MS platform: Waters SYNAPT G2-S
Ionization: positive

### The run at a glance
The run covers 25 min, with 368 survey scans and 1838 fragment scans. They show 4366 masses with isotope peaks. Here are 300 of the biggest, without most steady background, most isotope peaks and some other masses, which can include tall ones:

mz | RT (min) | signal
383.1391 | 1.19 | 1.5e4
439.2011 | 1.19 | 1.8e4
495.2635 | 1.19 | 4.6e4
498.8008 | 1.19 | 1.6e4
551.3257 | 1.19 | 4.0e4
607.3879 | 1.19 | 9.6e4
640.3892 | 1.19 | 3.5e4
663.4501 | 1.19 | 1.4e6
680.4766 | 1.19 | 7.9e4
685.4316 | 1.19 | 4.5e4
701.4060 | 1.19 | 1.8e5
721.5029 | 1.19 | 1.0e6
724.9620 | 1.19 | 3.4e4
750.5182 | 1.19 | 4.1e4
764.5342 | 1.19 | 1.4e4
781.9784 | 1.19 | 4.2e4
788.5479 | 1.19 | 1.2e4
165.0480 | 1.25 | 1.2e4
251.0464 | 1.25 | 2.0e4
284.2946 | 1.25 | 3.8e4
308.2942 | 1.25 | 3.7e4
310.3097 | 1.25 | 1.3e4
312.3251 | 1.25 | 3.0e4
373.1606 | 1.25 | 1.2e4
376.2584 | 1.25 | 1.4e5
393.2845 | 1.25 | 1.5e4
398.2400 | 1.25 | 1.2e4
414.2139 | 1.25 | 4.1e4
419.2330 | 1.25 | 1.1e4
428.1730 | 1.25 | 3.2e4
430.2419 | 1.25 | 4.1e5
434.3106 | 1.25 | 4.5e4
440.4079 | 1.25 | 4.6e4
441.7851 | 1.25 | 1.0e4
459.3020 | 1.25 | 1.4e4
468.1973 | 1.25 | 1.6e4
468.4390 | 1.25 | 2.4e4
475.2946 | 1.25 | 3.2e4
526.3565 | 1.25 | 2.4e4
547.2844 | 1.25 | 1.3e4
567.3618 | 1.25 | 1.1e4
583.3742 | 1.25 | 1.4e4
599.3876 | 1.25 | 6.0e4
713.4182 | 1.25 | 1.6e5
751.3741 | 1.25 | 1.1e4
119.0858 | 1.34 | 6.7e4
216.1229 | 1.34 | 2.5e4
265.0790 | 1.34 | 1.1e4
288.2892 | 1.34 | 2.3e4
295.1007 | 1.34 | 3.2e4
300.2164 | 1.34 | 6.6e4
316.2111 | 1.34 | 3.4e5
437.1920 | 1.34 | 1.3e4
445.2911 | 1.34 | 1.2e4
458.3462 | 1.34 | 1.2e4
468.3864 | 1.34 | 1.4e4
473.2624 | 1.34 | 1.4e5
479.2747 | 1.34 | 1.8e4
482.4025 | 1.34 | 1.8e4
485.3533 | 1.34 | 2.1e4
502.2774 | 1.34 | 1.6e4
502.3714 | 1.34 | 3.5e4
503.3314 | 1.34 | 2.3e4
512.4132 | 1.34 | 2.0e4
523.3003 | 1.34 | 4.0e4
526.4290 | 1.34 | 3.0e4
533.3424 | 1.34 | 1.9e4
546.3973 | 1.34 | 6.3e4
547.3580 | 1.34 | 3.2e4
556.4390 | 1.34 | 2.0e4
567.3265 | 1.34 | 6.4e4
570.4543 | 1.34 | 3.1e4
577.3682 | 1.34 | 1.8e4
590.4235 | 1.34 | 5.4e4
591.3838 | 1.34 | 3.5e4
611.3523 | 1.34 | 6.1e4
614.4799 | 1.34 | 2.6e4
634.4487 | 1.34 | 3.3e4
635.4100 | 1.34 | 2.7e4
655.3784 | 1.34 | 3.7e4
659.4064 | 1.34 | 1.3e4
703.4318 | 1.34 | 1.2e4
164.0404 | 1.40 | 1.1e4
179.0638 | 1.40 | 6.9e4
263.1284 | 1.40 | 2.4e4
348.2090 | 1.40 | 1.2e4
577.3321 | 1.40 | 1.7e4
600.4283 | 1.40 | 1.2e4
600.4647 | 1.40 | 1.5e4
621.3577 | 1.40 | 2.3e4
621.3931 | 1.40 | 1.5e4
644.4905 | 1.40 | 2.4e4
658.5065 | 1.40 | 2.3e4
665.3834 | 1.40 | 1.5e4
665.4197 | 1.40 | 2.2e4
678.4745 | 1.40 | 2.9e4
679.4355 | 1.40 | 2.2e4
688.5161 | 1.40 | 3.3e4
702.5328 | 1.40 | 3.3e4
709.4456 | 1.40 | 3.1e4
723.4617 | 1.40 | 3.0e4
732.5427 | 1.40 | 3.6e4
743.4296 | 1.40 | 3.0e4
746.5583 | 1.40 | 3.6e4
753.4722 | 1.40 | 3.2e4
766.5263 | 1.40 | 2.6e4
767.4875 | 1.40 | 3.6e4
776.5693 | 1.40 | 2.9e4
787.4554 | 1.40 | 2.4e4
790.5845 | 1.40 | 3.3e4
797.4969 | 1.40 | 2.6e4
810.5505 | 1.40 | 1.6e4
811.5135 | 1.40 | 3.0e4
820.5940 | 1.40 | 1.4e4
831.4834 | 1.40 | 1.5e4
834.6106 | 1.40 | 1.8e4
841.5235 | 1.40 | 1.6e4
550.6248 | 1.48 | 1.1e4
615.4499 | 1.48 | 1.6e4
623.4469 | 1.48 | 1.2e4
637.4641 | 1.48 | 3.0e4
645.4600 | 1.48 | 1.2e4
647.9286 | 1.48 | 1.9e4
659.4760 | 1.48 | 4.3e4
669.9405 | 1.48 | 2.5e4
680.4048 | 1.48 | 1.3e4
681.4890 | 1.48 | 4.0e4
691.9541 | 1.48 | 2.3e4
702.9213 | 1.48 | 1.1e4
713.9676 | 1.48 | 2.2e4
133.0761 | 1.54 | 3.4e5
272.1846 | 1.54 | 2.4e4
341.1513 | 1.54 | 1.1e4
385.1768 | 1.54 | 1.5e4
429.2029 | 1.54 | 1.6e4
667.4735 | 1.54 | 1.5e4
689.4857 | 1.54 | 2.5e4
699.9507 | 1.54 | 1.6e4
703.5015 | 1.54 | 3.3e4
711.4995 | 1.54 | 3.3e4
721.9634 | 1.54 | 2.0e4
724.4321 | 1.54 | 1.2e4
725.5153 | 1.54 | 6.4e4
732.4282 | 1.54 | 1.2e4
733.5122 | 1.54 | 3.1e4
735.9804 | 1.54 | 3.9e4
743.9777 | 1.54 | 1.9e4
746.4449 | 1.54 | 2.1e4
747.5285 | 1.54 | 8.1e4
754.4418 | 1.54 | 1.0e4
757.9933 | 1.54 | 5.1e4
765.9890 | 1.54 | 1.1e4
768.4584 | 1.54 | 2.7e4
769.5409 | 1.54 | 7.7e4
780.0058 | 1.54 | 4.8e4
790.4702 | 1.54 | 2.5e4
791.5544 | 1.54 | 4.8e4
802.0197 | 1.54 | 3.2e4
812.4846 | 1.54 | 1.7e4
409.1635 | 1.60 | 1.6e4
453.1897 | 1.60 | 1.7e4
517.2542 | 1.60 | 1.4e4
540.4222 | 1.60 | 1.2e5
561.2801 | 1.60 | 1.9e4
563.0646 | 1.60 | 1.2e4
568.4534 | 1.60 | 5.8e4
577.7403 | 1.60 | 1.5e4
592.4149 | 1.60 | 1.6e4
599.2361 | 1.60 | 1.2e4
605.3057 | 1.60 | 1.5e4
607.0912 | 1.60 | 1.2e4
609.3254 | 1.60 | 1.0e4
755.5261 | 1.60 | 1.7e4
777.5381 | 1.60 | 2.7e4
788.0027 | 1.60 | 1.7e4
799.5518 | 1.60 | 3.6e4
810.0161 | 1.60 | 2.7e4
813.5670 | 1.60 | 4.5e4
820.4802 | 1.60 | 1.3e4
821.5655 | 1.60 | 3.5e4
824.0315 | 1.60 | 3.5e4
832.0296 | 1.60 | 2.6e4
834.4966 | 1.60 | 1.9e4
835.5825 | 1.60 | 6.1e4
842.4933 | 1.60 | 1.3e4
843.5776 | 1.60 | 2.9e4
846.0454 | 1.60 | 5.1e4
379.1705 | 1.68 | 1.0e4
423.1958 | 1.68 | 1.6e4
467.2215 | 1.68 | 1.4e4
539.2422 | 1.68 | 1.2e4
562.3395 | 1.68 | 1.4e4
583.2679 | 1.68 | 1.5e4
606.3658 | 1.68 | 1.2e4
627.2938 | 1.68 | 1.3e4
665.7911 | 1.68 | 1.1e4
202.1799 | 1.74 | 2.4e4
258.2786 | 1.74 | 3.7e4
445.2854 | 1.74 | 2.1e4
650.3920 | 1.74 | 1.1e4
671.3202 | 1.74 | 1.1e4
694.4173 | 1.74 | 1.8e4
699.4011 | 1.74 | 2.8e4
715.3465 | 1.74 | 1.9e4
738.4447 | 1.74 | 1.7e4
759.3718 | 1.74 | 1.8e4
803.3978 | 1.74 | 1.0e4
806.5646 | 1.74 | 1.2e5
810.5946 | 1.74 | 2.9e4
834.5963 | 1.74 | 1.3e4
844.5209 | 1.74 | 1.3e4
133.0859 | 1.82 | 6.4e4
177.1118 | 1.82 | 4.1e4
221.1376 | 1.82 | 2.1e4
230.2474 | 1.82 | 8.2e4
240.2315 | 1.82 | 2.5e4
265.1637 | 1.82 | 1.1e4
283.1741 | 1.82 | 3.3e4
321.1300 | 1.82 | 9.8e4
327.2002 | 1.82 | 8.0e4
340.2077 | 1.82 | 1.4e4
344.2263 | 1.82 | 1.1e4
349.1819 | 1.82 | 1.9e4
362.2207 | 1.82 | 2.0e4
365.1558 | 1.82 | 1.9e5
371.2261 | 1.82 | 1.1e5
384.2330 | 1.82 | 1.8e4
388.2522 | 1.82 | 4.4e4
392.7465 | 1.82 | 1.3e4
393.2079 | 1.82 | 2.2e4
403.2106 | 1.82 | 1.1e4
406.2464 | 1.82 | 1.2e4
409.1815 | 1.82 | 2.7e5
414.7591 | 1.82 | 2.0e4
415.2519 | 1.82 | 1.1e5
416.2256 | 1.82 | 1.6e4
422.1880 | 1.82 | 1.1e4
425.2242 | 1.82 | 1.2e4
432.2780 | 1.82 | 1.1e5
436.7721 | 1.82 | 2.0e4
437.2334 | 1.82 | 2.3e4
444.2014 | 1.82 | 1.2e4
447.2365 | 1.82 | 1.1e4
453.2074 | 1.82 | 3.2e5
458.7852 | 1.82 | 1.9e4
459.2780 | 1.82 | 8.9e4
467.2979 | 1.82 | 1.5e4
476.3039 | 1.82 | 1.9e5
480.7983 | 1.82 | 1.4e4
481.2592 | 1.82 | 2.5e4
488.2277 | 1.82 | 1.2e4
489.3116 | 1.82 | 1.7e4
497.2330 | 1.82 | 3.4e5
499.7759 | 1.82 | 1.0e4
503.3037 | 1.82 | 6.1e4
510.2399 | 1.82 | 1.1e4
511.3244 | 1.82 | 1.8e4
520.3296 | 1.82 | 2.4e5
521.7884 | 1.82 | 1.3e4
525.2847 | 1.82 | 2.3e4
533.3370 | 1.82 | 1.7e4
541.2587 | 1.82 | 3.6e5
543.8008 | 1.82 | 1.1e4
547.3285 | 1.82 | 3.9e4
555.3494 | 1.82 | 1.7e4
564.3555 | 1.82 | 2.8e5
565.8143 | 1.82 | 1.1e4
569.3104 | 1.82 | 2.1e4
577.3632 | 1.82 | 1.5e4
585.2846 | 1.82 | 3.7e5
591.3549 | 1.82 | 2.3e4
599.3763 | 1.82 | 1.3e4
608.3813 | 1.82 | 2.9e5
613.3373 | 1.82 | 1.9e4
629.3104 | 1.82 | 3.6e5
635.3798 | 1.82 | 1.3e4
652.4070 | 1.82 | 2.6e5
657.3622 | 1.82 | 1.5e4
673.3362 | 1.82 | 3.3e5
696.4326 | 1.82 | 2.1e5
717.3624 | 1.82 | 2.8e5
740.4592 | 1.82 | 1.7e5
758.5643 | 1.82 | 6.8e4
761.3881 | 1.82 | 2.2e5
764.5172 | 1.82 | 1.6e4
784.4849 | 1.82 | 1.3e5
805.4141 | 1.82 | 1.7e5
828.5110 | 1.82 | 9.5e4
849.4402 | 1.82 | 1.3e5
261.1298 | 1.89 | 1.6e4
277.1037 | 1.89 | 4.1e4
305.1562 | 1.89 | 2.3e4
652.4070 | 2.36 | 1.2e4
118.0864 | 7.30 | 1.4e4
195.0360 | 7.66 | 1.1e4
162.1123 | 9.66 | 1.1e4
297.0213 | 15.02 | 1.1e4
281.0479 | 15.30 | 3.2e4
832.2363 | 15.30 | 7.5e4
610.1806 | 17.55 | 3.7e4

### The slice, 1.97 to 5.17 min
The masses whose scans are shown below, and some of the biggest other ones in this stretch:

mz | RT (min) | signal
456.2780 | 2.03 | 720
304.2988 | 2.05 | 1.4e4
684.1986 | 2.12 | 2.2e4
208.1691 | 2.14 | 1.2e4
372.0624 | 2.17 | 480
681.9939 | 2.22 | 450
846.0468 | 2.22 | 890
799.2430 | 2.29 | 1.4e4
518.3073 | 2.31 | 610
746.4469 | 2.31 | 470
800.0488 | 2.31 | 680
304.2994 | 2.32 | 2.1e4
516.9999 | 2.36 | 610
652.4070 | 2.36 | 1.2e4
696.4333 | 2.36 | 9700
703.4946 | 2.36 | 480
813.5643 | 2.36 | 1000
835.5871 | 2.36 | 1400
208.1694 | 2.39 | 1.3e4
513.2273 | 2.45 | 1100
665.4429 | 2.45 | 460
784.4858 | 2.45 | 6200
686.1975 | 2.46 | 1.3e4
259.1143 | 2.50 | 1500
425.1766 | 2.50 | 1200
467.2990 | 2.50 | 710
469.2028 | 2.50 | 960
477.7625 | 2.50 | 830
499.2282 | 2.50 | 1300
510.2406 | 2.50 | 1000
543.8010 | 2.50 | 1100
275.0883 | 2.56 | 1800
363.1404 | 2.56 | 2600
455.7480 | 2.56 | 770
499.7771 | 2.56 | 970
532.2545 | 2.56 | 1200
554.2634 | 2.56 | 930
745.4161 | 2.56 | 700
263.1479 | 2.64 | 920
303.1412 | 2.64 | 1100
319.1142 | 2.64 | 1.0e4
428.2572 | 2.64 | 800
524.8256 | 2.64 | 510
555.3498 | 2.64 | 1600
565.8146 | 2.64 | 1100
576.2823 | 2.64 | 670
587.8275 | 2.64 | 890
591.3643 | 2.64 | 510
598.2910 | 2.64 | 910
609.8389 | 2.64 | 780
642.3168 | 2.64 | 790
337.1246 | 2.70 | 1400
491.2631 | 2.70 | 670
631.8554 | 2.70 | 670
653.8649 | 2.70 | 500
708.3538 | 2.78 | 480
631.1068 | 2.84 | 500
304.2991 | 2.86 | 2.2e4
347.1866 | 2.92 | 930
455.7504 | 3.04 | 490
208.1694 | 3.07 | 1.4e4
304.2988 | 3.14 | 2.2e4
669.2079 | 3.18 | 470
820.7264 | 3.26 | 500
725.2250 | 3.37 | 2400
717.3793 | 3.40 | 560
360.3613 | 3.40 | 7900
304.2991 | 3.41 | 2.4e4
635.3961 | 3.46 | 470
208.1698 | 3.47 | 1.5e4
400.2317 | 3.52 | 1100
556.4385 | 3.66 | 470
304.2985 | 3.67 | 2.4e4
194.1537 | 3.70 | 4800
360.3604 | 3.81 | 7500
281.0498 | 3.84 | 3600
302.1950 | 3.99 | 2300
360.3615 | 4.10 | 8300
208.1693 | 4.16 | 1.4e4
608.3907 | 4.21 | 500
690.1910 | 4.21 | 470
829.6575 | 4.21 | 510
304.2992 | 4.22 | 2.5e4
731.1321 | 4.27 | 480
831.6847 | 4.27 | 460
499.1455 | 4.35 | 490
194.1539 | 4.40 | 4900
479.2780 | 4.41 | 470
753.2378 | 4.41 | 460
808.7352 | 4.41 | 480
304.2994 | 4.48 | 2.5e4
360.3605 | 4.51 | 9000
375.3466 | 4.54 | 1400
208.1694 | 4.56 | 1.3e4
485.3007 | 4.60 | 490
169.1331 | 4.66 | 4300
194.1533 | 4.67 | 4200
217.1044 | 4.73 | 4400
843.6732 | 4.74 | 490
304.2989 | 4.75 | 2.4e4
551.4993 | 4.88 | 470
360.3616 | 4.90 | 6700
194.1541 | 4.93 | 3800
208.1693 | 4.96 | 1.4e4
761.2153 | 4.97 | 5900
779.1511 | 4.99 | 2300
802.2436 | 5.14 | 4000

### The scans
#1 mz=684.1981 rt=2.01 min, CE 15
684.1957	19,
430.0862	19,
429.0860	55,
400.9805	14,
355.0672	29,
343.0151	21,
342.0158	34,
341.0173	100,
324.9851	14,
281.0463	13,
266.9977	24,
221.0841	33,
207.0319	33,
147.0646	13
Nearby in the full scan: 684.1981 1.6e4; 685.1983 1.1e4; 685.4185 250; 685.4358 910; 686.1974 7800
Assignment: Likely siloxane background ion.

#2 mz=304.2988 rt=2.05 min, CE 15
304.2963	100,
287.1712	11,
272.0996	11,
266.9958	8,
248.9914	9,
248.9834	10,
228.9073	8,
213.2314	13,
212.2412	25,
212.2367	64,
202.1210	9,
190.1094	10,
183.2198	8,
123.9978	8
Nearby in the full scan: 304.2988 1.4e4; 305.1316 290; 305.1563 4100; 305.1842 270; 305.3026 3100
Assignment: Tentatively Benzododecinium, CCCCCCCCCCCC[N+](C)(C)Cc1ccccc1 or a related isomer (C21H38N, [M]+).

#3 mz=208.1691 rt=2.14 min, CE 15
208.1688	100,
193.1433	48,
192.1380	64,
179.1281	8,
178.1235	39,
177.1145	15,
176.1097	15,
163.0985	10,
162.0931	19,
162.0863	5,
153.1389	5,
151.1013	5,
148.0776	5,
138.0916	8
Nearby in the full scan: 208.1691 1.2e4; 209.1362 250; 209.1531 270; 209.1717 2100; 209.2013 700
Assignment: Ion formula probably C13H22NO+. This ion alone may not settle the call.

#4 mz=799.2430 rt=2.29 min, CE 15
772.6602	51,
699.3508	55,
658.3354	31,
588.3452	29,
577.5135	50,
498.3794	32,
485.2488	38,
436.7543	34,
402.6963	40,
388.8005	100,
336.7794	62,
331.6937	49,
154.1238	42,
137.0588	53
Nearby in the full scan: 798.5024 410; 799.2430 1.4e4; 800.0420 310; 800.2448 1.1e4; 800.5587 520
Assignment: By mass alone: 154.1238 C9H16NO+.

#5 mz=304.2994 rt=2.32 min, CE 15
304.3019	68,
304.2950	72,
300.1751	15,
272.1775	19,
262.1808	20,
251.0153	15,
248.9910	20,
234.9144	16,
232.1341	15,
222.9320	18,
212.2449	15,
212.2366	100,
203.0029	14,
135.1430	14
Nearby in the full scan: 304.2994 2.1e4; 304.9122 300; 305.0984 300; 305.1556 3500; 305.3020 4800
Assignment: Tentatively Benzododecinium, CCCCCCCCCCCC[N+](C)(C)Cc1ccccc1 or a related isomer (C21H38N, [M]+). Much of the strong signal is not assigned to this ion.

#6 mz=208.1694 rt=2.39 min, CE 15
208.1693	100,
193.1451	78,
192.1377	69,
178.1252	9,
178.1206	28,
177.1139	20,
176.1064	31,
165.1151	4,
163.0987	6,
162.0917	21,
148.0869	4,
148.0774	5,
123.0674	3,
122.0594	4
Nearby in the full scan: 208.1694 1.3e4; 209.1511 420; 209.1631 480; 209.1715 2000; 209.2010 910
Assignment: Ion formula probably C13H22NO+.
Annotated peaks:
122.0594 C7H8NO+ loss of C6H14
192.1377 C12H18NO+ loss of CH4
193.1451 C12H19NO+•
208.1693 C13H22NO+ precursor
Chance of each structure for C13H21NO [M+H]+:
CC(C)(C)c1ccc(O)c(C(C)(C)C)n1 (in silico) 13%
other 87%

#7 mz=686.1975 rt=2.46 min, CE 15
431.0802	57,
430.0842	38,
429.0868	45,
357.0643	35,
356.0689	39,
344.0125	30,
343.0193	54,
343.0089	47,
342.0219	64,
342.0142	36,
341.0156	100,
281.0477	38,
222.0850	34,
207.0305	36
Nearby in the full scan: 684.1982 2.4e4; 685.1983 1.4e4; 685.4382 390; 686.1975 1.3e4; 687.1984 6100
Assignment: Not annotated.

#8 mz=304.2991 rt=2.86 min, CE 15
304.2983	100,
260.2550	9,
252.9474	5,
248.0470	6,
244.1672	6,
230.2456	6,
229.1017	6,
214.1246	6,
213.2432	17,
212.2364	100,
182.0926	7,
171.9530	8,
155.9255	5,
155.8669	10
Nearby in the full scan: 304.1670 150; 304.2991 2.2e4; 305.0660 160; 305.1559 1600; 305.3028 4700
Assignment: Tentatively Benzododecinium, CCCCCCCCCCCC[N+](C)(C)Cc1ccccc1 or a related isomer (C21H38N, [M]+).
Annotated peaks:
212.2364 C14H30N+ loss of C7H8
304.2983 C21H38N+ precursor
Chance of each structure for C21H38N [M]+:
Benzododecinium, CCCCCCCCCCCC[N+](C)(C)Cc1ccccc1 32%
other 68%

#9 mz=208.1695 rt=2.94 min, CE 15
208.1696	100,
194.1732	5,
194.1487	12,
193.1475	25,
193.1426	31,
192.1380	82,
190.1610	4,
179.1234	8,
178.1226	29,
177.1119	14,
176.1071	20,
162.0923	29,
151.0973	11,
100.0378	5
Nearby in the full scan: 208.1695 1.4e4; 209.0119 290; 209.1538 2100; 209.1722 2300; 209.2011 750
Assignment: C13H22NO+; most likely C13H21NO as [M+H]+. No structure assigned. A better scan would help confirm this.
Annotated peaks:
178.1226 C11H16NO+ loss of C2H6
192.1380 C12H18NO+ loss of CH4
193.1475 C12H19NO+•
208.1696 C13H22NO+ precursor

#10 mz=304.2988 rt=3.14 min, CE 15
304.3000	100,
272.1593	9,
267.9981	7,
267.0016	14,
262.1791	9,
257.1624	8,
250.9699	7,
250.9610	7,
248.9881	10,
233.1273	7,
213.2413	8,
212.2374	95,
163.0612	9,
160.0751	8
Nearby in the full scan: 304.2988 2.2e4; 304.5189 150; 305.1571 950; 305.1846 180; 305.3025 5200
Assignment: Tentatively Benzododecinium, CCCCCCCCCCCC[N+](C)(C)Cc1ccccc1 or a related isomer (C21H38N, [M]+).
Annotated peaks:
212.2374 C14H30N+ loss of C7H8
304.3000 C21H38N+ precursor

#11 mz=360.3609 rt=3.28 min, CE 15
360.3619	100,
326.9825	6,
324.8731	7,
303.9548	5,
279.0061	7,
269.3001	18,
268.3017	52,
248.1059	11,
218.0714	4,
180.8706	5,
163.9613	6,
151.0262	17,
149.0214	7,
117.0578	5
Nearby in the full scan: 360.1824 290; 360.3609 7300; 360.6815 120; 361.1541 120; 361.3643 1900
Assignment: Tentatively Cetalkonium, CCCCCCCCCCCCCCCC[N+](C)(C)Cc1ccccc1 or a related isomer (C25H46N, [M]+).

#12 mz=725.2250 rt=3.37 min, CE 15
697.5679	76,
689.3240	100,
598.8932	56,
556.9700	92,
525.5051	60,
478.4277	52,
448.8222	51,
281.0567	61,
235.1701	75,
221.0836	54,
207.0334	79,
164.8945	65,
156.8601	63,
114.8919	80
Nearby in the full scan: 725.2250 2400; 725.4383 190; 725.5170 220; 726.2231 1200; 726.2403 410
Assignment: Ion formula probably C33H41O18+. A better scan would help confirm this. Much of the strong signal is not assigned to this ion. The spectrum may be mixed.

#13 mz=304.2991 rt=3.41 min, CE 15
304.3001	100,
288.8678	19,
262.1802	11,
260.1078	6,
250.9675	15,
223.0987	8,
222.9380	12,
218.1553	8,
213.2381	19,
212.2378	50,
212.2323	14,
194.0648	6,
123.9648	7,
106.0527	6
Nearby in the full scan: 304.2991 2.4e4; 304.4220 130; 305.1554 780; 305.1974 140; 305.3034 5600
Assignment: Ion formula probably C21H38N+.

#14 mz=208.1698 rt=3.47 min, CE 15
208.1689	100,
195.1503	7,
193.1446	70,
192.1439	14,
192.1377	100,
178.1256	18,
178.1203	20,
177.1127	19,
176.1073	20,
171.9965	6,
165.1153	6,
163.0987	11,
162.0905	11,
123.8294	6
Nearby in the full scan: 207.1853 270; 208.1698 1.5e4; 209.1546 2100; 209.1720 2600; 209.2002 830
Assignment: Ion formula probably C13H22NO+. A better scan would help confirm this.

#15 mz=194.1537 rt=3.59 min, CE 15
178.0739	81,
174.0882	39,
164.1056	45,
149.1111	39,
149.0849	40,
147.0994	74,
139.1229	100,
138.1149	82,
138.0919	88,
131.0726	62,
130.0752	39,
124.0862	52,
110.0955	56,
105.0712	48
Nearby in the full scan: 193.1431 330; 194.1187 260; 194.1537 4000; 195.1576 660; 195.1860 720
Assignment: Ion formula probably C12H20NO+. Much of the strong signal is not assigned to this ion.

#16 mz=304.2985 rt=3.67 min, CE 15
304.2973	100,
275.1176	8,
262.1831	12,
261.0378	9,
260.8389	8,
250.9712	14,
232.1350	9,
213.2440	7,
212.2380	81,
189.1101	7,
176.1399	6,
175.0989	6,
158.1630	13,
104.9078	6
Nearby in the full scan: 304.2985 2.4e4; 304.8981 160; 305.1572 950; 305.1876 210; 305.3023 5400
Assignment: Formula candidates: C21H38N+, score 0.12.

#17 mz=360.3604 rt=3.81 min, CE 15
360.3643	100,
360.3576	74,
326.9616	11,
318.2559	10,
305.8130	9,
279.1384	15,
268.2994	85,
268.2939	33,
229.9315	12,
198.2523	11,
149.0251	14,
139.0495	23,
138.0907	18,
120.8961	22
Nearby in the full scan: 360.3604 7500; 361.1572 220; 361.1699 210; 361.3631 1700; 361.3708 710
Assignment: Ion formula probably C25H46N+.

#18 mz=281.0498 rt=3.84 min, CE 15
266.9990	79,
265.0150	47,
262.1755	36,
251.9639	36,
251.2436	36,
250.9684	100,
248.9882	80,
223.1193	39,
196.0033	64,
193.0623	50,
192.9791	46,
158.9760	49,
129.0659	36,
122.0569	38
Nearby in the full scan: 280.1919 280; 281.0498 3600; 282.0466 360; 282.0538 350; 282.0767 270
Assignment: By mass alone: 129.0659 C5H9N2O2+.

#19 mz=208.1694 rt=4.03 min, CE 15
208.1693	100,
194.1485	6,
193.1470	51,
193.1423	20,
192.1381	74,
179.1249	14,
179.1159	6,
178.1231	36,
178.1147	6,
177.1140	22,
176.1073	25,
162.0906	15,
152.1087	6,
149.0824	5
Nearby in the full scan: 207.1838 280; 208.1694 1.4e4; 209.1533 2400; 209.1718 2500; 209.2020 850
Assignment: C13H22NO+; most likely C13H21NO as [M+H]+. No structure assigned. A better scan would help confirm this.
Annotated peaks:
178.1231 C11H16NO+ loss of C2H6
192.1381 C12H18NO+ loss of CH4
193.1470 C12H19NO+•
208.1693 C13H22NO+ precursor

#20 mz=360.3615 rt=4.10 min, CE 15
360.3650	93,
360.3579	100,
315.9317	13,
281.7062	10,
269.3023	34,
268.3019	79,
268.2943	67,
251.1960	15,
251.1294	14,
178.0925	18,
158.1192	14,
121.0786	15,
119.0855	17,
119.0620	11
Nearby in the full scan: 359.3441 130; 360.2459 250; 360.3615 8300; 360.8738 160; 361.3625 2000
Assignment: Tentatively Cetalkonium, CCCCCCCCCCCCCCCC[N+](C)(C)Cc1ccccc1 or a related isomer (C25H46N, [M]+).

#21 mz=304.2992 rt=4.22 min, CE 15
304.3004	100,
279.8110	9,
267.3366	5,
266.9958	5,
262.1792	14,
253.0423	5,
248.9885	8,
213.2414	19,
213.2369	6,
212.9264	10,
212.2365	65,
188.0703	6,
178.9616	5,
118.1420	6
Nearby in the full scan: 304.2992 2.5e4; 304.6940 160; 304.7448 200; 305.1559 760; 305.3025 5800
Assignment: Tentatively Benzododecinium, CCCCCCCCCCCC[N+](C)(C)Cc1ccccc1 or a related isomer (C21H38N, [M]+).
Annotated peaks:
212.2365 C14H30N+ loss of C7H8
304.3004 C21H38N+ precursor

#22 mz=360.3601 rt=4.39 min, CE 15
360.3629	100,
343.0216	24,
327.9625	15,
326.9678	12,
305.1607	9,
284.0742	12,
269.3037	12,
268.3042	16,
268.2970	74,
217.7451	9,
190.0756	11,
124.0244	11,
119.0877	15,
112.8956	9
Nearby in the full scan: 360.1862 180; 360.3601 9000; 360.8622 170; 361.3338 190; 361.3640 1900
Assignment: The ion is C25H46N+. A better scan would help confirm this. Much of the strong signal is not assigned to this ion.

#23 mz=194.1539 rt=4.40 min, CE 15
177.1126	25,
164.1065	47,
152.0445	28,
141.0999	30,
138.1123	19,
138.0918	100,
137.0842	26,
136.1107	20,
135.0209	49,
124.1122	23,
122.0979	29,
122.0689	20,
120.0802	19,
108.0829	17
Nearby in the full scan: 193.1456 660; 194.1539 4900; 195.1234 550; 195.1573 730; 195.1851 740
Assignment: Ion formula probably C12H20NO+.

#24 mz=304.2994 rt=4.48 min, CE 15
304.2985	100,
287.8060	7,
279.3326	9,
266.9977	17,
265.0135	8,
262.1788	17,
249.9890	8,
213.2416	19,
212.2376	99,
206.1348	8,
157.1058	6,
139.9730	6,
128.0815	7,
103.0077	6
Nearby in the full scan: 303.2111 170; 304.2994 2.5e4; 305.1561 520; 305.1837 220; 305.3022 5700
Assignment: Tentatively Benzododecinium, CCCCCCCCCCCC[N+](C)(C)Cc1ccccc1 or a related isomer (C21H38N, [M]+).
Annotated peaks:
212.2376 C14H30N+ loss of C7H8
304.2985 C21H38N+ precursor

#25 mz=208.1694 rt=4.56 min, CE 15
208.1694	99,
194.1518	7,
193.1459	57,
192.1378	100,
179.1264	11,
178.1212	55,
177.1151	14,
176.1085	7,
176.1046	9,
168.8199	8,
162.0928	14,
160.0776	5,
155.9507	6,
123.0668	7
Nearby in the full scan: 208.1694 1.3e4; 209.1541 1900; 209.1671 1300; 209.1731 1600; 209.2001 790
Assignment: C13H22NO+; most likely C13H21NO as [M+H]+. No structure assigned. A better scan would help confirm this.
Annotated peaks:
192.1378 C12H18NO+ loss of CH4
193.1459 C12H19NO+•
208.1694 C13H22NO+ precursor

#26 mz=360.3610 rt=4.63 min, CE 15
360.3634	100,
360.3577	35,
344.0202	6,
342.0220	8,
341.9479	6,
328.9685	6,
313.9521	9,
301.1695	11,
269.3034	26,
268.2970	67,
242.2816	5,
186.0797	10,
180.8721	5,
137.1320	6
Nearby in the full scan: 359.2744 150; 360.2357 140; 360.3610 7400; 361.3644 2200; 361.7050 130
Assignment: Ion formula probably C25H46N+.

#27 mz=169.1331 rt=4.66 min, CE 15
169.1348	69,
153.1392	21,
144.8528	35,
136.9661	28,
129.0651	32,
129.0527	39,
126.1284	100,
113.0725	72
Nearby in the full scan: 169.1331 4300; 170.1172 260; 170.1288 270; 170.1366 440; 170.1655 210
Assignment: Ion formula probably C9H17N2O+.

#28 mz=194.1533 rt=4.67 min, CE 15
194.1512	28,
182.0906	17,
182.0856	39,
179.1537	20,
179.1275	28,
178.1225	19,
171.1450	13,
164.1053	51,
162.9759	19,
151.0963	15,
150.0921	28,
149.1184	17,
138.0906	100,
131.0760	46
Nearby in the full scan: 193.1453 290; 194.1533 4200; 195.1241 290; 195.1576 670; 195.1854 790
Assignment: Ion formula probably C12H20NO+. Much of the strong signal is not assigned to this ion.

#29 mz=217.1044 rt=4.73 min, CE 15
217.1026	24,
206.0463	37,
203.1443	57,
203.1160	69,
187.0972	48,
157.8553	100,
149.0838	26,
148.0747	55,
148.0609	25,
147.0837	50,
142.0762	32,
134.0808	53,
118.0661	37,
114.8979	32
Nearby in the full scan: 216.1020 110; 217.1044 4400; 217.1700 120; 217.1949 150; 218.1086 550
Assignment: No confident match or formula.

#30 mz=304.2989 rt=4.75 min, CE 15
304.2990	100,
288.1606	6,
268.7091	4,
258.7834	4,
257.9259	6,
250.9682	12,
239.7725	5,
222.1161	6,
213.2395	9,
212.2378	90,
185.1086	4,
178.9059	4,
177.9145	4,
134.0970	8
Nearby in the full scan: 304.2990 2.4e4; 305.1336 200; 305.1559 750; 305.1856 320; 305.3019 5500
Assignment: Tentatively Benzododecinium, CCCCCCCCCCCC[N+](C)(C)Cc1ccccc1 or a related isomer (C21H38N, [M]+).
Annotated peaks:
134.0970 C9H12N+
212.2378 C14H30N+ loss of C7H8
304.2990 C21H38N+ precursor

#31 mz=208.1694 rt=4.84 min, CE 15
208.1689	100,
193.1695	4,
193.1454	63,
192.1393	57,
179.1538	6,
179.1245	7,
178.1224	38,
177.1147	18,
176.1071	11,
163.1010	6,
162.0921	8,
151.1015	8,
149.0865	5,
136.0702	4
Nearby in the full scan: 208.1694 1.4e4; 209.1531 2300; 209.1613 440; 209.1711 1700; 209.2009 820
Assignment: Ion formula probably C13H22NO+.
Annotated peaks:
178.1224 C11H16NO+ loss of C2H6
192.1393 C12H18NO+ loss of CH4
193.1454 C12H19NO+•
208.1689 C13H22NO+ precursor
Chance of each structure for C13H21NO [M+H]+:
CC(C)(C)c1ccc(O)c(C(C)(C)C)n1 (in silico) 13%
other 87%

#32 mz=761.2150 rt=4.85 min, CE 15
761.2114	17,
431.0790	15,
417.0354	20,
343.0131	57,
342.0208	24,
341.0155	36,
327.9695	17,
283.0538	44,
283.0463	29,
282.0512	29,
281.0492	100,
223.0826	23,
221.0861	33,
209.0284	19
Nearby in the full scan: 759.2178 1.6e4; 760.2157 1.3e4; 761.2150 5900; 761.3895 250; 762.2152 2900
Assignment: Likely siloxane background ion.

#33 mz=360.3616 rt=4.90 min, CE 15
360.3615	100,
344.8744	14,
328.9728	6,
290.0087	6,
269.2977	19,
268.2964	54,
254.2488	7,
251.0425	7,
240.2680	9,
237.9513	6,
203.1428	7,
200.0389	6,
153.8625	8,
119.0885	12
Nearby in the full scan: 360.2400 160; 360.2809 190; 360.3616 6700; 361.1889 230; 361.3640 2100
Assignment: Ion formula probably C25H46N+.

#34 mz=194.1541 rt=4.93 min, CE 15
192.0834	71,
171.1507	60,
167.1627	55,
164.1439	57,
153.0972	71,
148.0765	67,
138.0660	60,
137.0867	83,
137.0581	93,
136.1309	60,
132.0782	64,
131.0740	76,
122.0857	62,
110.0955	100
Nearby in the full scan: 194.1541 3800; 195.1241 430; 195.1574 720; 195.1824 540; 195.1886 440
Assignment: Ion formula probably C12H20NO+. Much of the strong signal is not assigned to this ion.

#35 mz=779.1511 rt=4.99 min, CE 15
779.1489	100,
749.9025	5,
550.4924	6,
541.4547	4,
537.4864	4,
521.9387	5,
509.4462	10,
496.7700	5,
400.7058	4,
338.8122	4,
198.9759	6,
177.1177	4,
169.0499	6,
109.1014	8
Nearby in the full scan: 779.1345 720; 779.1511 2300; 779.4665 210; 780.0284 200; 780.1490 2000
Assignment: By mass alone: 109.1014 C8H13+. The spectrum may be mixed.

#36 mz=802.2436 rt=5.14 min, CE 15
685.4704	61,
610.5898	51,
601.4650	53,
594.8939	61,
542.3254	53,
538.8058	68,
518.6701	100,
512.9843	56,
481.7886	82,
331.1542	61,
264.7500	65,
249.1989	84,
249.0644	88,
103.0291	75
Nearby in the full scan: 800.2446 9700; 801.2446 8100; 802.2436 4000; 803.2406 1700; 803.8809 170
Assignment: Unknown.

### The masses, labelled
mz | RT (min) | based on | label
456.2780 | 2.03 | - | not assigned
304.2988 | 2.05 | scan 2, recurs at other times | tentatively Benzododecinium or an isomer, C21H38N [M]+, usually a lab contaminant (perhaps background, or a peak's tail)
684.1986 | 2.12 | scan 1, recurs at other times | probably a siloxane background ion (perhaps background, or a peak's tail)
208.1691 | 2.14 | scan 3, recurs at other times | tentatively C13H22NO+ (perhaps background, or a peak's tail)
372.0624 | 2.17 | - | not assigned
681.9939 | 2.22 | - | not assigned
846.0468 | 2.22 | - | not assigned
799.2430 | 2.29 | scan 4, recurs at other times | not assigned (perhaps background, or a peak's tail)
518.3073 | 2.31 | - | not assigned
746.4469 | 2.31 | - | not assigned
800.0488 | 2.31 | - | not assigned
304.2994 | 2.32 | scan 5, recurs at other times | tentatively Benzododecinium or an isomer, C21H38N [M]+ (the spectrum may be mixed), usually a lab contaminant (perhaps background, or a peak's tail)
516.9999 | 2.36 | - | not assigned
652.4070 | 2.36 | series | probably an ethoxylated polymer, in a series with steps of C2H4O
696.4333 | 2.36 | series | probably an ethoxylated polymer, in a series with steps of C2H4O
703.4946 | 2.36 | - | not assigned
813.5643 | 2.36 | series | probably an ethoxylated polymer, in a series with steps of C2H4O
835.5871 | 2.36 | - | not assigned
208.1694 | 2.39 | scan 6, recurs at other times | tentatively C13H22NO+ (perhaps background, or a peak's tail)
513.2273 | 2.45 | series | probably an ethoxylated polymer, in a series with steps of C2H4O
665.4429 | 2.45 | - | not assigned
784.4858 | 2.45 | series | probably an ethoxylated polymer, in a series with steps of C2H4O
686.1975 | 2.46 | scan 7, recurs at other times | not assigned (perhaps background, or a peak's tail)
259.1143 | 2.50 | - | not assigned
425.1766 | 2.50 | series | probably an ethoxylated polymer, in a series with steps of C2H4O
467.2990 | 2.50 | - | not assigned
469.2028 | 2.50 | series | probably an ethoxylated polymer, in a series with steps of C2H4O
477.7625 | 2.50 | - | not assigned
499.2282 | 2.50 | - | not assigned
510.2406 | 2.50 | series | probably an ethoxylated polymer, in a series with steps of C2H4O
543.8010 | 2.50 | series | probably an ethoxylated polymer, in a series with steps of C2H4O
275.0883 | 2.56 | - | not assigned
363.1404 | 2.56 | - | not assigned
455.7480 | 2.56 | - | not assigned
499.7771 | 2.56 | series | probably an ethoxylated polymer, in a series with steps of C2H4O
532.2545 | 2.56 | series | probably an ethoxylated polymer, in a series with steps of C2H4O
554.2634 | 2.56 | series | probably an ethoxylated polymer, in a series with steps of C2H4O
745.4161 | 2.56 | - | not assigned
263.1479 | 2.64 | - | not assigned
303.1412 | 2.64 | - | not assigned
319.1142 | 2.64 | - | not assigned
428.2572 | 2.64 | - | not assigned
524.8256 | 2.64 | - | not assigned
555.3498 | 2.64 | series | probably an ethoxylated polymer, in a series with steps of C2H4O
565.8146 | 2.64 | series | probably an ethoxylated polymer, in a series with steps of C2H4O
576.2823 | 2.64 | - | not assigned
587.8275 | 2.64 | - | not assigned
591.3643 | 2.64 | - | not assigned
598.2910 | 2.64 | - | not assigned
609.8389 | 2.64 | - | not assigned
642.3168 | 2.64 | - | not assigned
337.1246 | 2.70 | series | probably an ethoxylated polymer, in a series with steps of C2H4O
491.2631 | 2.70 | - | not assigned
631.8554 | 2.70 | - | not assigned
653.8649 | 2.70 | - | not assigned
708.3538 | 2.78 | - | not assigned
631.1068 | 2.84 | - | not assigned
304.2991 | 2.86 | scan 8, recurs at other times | tentatively Benzododecinium or an isomer, C21H38N [M]+, usually a lab contaminant (perhaps background, or a peak's tail)
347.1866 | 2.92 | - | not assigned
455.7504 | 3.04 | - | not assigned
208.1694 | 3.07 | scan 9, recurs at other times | probably C13H21NO [M+H]+ (perhaps background, or a peak's tail)
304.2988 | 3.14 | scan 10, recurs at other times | tentatively Benzododecinium or an isomer, C21H38N [M]+, usually a lab contaminant (perhaps background, or a peak's tail)
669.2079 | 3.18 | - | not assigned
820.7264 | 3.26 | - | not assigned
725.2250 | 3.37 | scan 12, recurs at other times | tentatively C33H41O18+ (the spectrum may be mixed) (perhaps background, or a peak's tail)
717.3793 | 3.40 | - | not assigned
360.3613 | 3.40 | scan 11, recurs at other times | tentatively Cetalkonium or an isomer, C25H46N [M]+, usually a lab contaminant (perhaps background, or a peak's tail)
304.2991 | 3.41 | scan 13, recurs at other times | tentatively C21H38N+ (perhaps background, or a peak's tail)
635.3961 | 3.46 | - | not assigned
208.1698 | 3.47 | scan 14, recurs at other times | tentatively C13H22NO+ (perhaps background, or a peak's tail)
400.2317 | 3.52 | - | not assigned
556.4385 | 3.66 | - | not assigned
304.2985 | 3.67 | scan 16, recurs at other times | not assigned (perhaps background, or a peak's tail)
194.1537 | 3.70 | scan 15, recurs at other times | tentatively C12H20NO+ (the spectrum may be mixed) (perhaps background, or a peak's tail)
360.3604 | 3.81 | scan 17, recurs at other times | tentatively C25H46N+ (perhaps background, or a peak's tail)
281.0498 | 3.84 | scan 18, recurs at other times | not assigned (perhaps background, or a peak's tail)
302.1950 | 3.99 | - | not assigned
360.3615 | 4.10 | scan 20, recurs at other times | tentatively Cetalkonium or an isomer, C25H46N [M]+, usually a lab contaminant (perhaps background, or a peak's tail)
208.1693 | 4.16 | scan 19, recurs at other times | probably C13H21NO [M+H]+ (perhaps background, or a peak's tail)
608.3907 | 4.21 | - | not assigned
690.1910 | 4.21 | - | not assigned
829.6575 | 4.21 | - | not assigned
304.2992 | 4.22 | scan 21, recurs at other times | tentatively Benzododecinium or an isomer, C21H38N [M]+, usually a lab contaminant (perhaps background, or a peak's tail)
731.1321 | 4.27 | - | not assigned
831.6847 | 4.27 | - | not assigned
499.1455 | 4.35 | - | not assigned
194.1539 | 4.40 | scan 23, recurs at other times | tentatively C12H20NO+ (perhaps background, or a peak's tail)
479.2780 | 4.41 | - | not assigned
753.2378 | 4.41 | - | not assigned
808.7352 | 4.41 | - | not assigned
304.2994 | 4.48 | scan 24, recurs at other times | tentatively Benzododecinium or an isomer, C21H38N [M]+, usually a lab contaminant (perhaps background, or a peak's tail)
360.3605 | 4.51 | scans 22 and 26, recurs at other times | probably C25H46N+ (the spectrum may be mixed) (perhaps background, or a peak's tail)
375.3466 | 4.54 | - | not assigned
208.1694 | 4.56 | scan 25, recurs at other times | probably C13H21NO [M+H]+ (perhaps background, or a peak's tail)
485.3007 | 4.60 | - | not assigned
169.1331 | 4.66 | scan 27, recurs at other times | tentatively C9H17N2O+ (perhaps background, or a peak's tail)
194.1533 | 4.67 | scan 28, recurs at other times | tentatively C12H20NO+ (the spectrum may be mixed) (perhaps background, or a peak's tail)
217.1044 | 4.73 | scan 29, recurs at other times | not assigned (perhaps background, or a peak's tail)
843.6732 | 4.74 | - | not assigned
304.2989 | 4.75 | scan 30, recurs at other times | tentatively Benzododecinium or an isomer, C21H38N [M]+, usually a lab contaminant (perhaps background, or a peak's tail)
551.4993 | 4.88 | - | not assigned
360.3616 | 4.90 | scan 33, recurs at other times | tentatively C25H46N+ (perhaps background, or a peak's tail)
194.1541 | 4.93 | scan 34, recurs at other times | tentatively C12H20NO+ (the spectrum may be mixed) (perhaps background, or a peak's tail)
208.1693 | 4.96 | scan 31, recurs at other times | tentatively C13H22NO+ (perhaps background, or a peak's tail)
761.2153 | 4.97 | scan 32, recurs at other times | probably a siloxane background ion (perhaps background, or a peak's tail)
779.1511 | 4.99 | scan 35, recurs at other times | not assigned (perhaps background, or a peak's tail)
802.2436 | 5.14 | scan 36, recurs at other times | not assigned (perhaps background, or a peak's tail)